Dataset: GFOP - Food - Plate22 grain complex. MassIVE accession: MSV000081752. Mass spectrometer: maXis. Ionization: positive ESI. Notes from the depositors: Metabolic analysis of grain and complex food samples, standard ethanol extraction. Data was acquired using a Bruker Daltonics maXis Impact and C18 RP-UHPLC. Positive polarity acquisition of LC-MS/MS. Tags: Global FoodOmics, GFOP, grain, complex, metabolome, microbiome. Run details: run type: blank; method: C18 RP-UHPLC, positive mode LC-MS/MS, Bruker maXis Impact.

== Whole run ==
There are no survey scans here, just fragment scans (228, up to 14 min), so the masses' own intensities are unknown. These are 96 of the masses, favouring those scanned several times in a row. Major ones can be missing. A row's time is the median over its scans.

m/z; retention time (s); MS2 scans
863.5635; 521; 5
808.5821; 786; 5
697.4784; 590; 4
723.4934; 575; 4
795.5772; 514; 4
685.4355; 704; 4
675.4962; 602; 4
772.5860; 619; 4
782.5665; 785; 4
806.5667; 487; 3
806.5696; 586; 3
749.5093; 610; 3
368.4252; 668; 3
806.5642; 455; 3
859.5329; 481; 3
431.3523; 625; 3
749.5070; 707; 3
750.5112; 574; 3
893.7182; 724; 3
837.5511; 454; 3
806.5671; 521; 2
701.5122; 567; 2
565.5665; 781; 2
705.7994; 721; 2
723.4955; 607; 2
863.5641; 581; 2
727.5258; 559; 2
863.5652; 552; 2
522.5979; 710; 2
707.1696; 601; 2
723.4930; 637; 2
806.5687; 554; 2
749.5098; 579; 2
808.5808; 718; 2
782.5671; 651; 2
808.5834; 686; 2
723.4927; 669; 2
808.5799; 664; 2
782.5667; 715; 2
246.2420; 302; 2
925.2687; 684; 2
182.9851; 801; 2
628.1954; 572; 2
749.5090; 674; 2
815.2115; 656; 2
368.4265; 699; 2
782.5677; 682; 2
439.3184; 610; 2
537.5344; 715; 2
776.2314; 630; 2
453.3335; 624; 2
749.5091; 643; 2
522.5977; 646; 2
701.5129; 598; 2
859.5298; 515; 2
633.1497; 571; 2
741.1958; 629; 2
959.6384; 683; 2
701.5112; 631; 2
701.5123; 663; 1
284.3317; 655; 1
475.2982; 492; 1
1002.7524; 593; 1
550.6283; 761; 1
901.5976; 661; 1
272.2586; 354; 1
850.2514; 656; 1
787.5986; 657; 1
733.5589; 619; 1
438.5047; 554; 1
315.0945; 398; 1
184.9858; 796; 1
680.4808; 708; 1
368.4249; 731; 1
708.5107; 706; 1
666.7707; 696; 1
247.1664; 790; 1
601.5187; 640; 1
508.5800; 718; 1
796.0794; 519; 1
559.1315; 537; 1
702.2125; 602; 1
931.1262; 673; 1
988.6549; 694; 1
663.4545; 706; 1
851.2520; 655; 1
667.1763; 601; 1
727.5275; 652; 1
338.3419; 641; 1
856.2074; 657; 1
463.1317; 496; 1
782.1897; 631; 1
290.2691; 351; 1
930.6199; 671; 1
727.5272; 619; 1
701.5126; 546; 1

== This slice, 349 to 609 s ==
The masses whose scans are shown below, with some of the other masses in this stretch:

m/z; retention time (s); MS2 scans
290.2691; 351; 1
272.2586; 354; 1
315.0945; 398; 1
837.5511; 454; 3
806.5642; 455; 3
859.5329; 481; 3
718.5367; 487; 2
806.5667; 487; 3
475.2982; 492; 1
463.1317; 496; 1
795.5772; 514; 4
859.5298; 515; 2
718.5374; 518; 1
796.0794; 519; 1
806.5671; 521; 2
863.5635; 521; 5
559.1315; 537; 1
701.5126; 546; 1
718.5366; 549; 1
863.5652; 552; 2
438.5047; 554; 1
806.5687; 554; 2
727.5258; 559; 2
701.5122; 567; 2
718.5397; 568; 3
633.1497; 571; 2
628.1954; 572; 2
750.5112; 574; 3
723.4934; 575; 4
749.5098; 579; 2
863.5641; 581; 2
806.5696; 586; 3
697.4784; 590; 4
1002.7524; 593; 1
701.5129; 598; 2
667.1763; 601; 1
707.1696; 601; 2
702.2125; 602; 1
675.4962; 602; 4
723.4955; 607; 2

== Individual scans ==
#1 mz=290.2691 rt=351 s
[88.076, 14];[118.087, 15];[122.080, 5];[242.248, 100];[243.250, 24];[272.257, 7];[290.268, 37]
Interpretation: Ion C16H36NO3+, likely [M+H]+ of C16H35NO3; structure open.
Candidates for C16H35NO3 [M+H]+, with the chance of each:
N,N-bis(2-hydroxyethyl)dodecan-1-amine oxide, CCCCCCCCCCCC[N+]([O-])(CCO)CCO: 0.46
other: 0.54
Assigned peaks:
88.076: C4H10NO+
242.248: C15H32NO+ (loss of CH4O2)
272.257: C16H34NO2+ (loss of H2O)
290.268: C16H36NO3+ precursor

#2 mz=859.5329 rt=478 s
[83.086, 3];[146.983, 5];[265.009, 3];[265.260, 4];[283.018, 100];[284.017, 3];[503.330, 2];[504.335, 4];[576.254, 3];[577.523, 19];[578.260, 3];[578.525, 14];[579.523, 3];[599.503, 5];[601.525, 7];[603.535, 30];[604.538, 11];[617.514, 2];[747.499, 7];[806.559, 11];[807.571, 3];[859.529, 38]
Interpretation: Ion C43H81NaO13P+, likely [M+Na]+ of C43H81O13P; structure open. Class: Glycerophospholipids.
Assigned peaks:
146.983: C4H4O4P+
283.018: C6H13NaO9P+
859.529: C43H81NaO13P+ precursor

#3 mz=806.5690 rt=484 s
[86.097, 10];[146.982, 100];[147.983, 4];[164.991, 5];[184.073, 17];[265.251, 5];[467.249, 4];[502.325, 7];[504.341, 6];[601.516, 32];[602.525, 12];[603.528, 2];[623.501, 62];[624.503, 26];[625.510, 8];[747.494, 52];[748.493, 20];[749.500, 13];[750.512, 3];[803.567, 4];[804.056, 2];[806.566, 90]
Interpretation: Best ion formula, uncertain: C44H82NNaO8P+.
Assigned peaks:
86.097: C5H12N+
146.982: C2H5NaO4P+
265.251: C16H34NaO+
502.325: C24H50NNaO6P+
504.341: C24H52NNaO6P+
747.494: C41H73NaO8P+ (loss of C3H9N)
748.493: C40H72NNaO8P+ (loss of C4H10)
806.566: C44H82NNaO8P+ precursor

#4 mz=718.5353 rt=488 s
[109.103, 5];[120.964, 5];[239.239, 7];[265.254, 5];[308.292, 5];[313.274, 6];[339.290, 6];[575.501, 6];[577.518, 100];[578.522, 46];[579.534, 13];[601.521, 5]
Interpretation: Level 3: PE 34:1 | C39H76NO8P | [M+H]+.
Assigned peaks:
265.254: C18H33O+
313.274: C19H37O3+
339.290: C21H39O3+
577.518: C37H69O4+ (loss of C2H8NO4P)
579.534: C37H71O4+ (loss of C2H6NO4P)

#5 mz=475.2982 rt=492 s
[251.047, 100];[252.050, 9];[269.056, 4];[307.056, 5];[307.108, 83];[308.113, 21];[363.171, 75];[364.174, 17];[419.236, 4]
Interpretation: Ion C28H44O4P+, likely [M+H]+ of C28H43O4P; structure open. Class: Organic phosphoric acids and derivatives.
Assigned peaks:
251.047: C12H12O4P+
363.171: C20H28O4P+ (loss of C8H16)
419.236: C24H36O4P+ (loss of C4H8)

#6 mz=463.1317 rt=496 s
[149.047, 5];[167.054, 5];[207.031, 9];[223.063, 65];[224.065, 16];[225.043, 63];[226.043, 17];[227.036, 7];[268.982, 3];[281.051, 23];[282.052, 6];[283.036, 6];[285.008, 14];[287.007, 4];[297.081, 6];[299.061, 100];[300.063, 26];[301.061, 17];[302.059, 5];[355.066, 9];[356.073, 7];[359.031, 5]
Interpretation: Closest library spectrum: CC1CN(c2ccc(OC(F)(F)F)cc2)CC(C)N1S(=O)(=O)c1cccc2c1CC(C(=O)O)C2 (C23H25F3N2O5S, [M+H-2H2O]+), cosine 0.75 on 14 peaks; too weak to name it. No formula scored well.

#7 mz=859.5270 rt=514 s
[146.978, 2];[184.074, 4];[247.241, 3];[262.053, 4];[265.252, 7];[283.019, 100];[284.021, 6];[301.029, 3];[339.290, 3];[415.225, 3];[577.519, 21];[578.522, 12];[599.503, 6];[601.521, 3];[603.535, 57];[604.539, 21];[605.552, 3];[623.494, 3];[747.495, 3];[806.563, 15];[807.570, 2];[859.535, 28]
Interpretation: Ion C43H81NaO13P+, likely [M+Na]+ of C43H81O13P; structure open. Class: Glycerophospholipids.
Assigned peaks:
265.252: C18H33O+
283.019: C6H13NaO9P+
859.535: C43H81NaO13P+ precursor

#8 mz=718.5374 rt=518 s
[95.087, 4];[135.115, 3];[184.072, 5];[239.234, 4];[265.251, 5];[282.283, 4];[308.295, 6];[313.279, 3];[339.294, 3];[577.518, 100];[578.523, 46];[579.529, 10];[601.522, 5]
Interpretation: [M+H]+ of PE 34:1, C39H76NO8P (rule-based lipid annotation).
Assigned peaks:
308.295: C20H38NO+
577.518: C37H69O4+ (loss of C2H8NO4P)

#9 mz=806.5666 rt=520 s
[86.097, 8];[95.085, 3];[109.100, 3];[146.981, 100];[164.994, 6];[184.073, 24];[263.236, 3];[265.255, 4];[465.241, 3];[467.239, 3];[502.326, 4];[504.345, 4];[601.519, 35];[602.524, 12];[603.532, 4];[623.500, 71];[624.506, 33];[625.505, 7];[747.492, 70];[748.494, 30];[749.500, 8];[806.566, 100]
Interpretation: Best ion formula, uncertain: C44H82NNaO8P+. Class: Glycerophospholipids.
Assigned peaks:
86.097: C5H12N+
146.981: C2H5NaO4P+
502.326: C24H50NNaO6P+
747.492: C41H73NaO8P+ (loss of C3H9N)
806.566: C44H82NNaO8P+ precursor

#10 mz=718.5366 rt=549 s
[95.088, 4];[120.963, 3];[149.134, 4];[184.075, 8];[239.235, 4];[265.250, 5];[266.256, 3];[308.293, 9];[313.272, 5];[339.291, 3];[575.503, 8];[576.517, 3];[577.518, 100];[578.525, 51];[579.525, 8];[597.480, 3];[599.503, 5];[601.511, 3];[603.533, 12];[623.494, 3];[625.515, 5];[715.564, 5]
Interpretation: The ion is C39H77NO8P+. Class: Glycerophospholipids.
Assigned peaks:
184.075: C12H10NO+
308.293: C20H38NO+
575.503: C37H67O4+
577.518: C37H69O4+ (loss of C2H8NO4P)
578.525: C33H73NO4P+ (loss of C6H4O4)
625.515: C34H74O7P+ (loss of C5H3NO)

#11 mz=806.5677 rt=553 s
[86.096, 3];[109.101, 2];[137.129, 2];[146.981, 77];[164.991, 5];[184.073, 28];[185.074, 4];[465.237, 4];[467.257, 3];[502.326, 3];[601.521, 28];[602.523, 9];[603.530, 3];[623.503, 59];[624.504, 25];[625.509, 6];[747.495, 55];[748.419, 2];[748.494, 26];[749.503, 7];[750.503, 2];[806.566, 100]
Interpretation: Best ion formula, uncertain: C44H82NNaO8P+. Class: Glycerophospholipids.
Assigned peaks:
86.096: C5H12N+
146.981: C2H5NaO4P+
164.991: C2H7NaO5P+
465.237: C23H39NaO6P+
467.257: C25H40O6P+
601.521: C39H69O4+
747.495: C41H73NaO8P+ (loss of C3H9N)
806.566: C44H82NNaO8P+ precursor

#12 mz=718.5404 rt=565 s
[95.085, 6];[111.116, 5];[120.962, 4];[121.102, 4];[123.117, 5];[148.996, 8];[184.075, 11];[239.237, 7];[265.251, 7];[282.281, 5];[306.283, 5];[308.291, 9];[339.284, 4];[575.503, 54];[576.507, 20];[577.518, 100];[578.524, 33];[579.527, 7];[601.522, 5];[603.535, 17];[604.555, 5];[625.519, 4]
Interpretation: The ion is C39H77NO8P+.
Assigned peaks:
95.085: C7H11+
123.117: C9H15+
184.075: C12H10NO+
239.237: C16H31O+
575.503: C37H67O4+
577.518: C37H69O4+ (loss of C2H8NO4P)

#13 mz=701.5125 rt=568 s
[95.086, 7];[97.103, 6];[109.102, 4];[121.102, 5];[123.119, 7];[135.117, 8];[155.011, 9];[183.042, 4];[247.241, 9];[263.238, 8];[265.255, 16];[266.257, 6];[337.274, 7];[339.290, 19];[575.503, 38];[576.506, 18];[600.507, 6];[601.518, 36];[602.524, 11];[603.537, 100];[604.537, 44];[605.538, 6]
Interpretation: Ion C39H74O8P+, likely [M+H]+ of C39H73O8P; structure open. Class: Glycerophospholipids.
Assigned peaks:
95.086: C7H11+
121.102: C9H13+
135.117: C10H15+
155.011: C3H8O5P+
183.042: C5H12O5P+
247.241: C18H31+
263.238: C18H31O+
337.274: C21H37O3+
339.290: C21H39O3+
575.503: C37H67O4+ (loss of C2H7O4P)
601.518: C39H69O4+
603.537: C39H71O4+ (loss of H3PO4)

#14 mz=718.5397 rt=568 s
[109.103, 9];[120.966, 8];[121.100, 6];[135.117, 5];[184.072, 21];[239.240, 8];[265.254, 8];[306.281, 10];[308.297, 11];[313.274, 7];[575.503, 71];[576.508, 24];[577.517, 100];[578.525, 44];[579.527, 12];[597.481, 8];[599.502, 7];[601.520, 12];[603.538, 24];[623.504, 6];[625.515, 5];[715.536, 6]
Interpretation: The ion is C39H77NO8P+. Class: Glycerophospholipids.
Assigned peaks:
121.100: C9H13+
135.117: C10H15+
184.072: C5H15NO4P+
265.254: C18H33O+
306.281: C20H36NO+
313.274: C19H37O3+
575.503: C37H67O4+
577.517: C37H69O4+ (loss of C2H8NO4P)
578.525: C33H73NO4P+ (loss of C6H4O4)
625.515: C34H74O7P+ (loss of C5H3NO)

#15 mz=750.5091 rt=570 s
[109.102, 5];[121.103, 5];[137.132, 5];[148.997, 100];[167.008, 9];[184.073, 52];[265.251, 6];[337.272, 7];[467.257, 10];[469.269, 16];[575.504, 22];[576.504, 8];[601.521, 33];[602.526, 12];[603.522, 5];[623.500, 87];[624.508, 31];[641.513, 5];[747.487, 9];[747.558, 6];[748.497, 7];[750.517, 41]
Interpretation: Fragments are those of a phosphatidylcholine. Mass fits PC 34:6, C42H72NO8P, as [M+H]+.
Assigned peaks:
109.102: C8H13+
137.132: C10H17+
184.073: C5H15NO4P+
337.272: C21H37O3+
467.257: C25H40O6P+
469.269: C25H42O6P+
575.504: C37H67O4+ (loss of C5H6NO4P)
601.521: C39H69O4+ (loss of C3H4NO4P)
641.513: C41H69O5+ (loss of CH4NO3P)

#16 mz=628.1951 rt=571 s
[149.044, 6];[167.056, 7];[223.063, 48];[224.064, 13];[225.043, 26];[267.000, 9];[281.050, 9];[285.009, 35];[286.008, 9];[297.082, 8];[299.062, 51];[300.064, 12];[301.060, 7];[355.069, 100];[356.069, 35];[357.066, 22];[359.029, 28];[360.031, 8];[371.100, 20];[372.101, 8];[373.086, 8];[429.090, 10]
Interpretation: Reads as siloxane background ion.

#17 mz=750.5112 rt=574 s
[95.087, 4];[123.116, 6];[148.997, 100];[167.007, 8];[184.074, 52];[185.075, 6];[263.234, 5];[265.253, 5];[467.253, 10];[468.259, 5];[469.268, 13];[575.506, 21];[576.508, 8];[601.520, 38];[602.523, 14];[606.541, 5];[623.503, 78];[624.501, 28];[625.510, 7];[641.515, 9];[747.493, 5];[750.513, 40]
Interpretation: phosphatidylcholine; PC 34:6; C42H72NO8P; [M+H]+.
Assigned peaks:
123.116: C9H15+
184.074: C5H15NO4P+
265.253: C18H33O+
575.506: C37H67O4+ (loss of C5H6NO4P)
601.520: C39H69O4+ (loss of C3H4NO4P)
623.503: C41H67O4+ (loss of CH6NO4P)
624.501: C40H66NO4+ (loss of C2H7O4P)
641.515: C41H69O5+ (loss of CH4NO3P)
750.513: C42H73NO8P+ precursor

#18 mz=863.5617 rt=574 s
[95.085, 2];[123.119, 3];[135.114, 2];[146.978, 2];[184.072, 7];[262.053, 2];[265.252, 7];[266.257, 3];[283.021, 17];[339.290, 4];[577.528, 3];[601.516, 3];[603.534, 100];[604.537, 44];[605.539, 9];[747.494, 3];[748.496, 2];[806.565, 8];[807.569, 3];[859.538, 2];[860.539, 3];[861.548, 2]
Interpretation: Ion C45H84O13P+, likely [M+H]+ of C45H83O13P; structure open.
Assigned peaks:
265.252: C18H33O+
283.021: C8H12O9P+
339.290: C21H39O3+
603.534: C39H71O4+

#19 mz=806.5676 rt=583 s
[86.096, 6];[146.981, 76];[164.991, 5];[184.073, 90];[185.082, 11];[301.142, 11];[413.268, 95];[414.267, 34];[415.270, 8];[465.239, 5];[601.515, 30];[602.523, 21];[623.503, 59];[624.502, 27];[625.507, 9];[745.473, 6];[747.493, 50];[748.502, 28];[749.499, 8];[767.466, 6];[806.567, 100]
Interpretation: Tentatively the lipid PC 38:6 (C46H80NO8P, [M+H]+).
Assigned peaks:
86.096: C5H12N+
184.073: C5H15NO4P+
185.082: C9H13O4+
301.142: C11H26O7P+
465.239: C25H38O6P+
747.493: C43H72O8P+ (loss of C3H9N)
748.502: C43H73O8P+•
806.567: C46H81NO8P+ precursor

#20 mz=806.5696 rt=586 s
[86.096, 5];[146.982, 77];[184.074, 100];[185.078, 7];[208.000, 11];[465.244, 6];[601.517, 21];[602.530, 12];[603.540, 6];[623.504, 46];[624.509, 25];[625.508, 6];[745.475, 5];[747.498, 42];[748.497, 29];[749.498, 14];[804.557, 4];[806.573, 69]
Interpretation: Ion C46H81NO8P+, likely [M+H]+ of C46H80NO8P; structure open. Class: Glycerophospholipids.
Assigned peaks:
86.096: C5H12N+
184.074: C5H15NO4P+
208.000: C5H7NO6P+
601.517: C39H69O4+
747.498: C43H72O8P+ (loss of C3H9N)
806.573: C46H81NO8P+ precursor

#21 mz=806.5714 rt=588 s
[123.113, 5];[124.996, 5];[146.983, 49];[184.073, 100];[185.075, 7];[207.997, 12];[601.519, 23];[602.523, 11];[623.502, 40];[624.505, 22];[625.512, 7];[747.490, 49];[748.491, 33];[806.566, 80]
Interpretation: Ion C46H81NO8P+, likely [M+H]+ of C46H80NO8P; structure open. Class: Glycerophospholipids.
Assigned peaks:
184.073: C5H15NO4P+
601.519: C39H69O4+
748.491: C42H71NO8P+ (loss of C4H10)
806.566: C46H81NO8P+ precursor

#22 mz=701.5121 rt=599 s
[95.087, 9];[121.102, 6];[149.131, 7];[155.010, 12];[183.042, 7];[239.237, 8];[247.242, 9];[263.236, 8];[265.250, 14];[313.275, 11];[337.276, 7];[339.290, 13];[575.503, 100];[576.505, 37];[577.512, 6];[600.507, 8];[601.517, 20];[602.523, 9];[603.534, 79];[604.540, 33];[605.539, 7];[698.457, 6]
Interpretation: [M+H]+ of C39H73O8P; a weak lead is CCCCCC=CCC=CCCCCCCCC(=O)OCC(COP(=O)(O)OCC)OC(=O)CCCCCCCCCCCCCCC or something close to it.
Assigned peaks:
155.010: C3H8O5P+
183.042: C5H12O5P+
239.237: C16H31O+
247.242: C18H31+
263.236: C18H31O+
313.275: C19H37O3+
339.290: C21H39O3+
575.503: C37H67O4+ (loss of C2H7O4P)
601.517: C39H69O4+
603.534: C39H71O4+ (loss of H3PO4)

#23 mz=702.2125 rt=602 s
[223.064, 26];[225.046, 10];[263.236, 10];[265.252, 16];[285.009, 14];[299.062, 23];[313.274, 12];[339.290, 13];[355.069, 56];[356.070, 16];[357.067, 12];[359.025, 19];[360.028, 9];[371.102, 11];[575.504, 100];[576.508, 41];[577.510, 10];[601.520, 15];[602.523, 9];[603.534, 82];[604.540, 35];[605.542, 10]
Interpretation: Reads as siloxane background ion. This scan alone may not settle the call.

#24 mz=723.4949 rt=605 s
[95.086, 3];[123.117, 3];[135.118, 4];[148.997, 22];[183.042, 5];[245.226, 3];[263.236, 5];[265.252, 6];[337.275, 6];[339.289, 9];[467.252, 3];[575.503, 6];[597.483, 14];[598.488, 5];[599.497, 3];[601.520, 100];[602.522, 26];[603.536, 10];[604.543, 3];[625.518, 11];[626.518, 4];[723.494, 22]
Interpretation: Ion C39H73NaO8P+, likely [M+Na]+ of C39H73O8P; structure open. Class: Glycerophospholipids.
Assigned peaks:
135.118: C10H15+
148.997: C2H7NaO4P+
263.236: C18H31O+
265.252: C18H33O+
337.275: C21H37O3+
339.289: C21H39O3+
601.520: C37H70NaO4+ (loss of C2H3O4P)
625.518: C39H70NaO4+ (loss of H3PO4)

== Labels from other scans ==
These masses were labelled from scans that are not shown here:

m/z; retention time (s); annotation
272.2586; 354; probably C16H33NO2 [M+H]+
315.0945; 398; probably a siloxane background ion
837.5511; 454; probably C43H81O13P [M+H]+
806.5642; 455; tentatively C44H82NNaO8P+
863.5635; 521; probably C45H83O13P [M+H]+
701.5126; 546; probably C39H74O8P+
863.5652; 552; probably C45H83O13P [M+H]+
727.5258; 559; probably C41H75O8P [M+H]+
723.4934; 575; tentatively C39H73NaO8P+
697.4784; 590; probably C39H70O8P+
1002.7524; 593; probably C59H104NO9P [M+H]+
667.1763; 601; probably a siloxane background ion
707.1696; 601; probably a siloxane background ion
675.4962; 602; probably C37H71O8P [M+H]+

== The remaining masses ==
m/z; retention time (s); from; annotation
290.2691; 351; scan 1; probably C16H35NO3 [M+H]+
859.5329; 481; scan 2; probably C43H81O13P [M+Na]+
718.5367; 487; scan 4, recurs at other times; PE 34:1, C39H76NO8P [M+H]+ (perhaps background, or a peak's tail)
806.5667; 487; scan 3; tentatively C44H82NNaO8P+
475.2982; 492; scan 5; probably C28H43O4P [M+H]+
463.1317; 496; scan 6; no label
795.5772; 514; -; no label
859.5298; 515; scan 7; probably C43H81O13P [M+Na]+
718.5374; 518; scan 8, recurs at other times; PE 34:1, C39H76NO8P [M+H]+ (perhaps background, or a peak's tail)
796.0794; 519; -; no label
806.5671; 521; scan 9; tentatively C44H82NNaO8P+
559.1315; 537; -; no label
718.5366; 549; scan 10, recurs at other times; C39H77NO8P+ (perhaps background, or a peak's tail)
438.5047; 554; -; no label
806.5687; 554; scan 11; tentatively C44H82NNaO8P+
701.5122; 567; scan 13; probably C39H73O8P [M+H]+
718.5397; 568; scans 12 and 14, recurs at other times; C39H77NO8P+ (perhaps background, or a peak's tail)
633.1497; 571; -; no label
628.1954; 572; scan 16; probably a siloxane background ion
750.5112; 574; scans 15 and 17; PC 34:6, C42H72NO8P [M+H]+
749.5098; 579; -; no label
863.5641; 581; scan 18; probably C45H83O13P [M+H]+
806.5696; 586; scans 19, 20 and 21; tentatively PC 38:6, C46H80NO8P [M+H]+
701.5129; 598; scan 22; tentatively CCCCCC=CCC=CCCCCCCCC(=O)OCC(COP(=O)(O)OCC)OC(=O)CCCCCCCCCCCCCCC or an isomer, C39H73O8P [M+H]+
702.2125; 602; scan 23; probably a siloxane background ion
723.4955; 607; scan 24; probably C39H73O8P [M+Na]+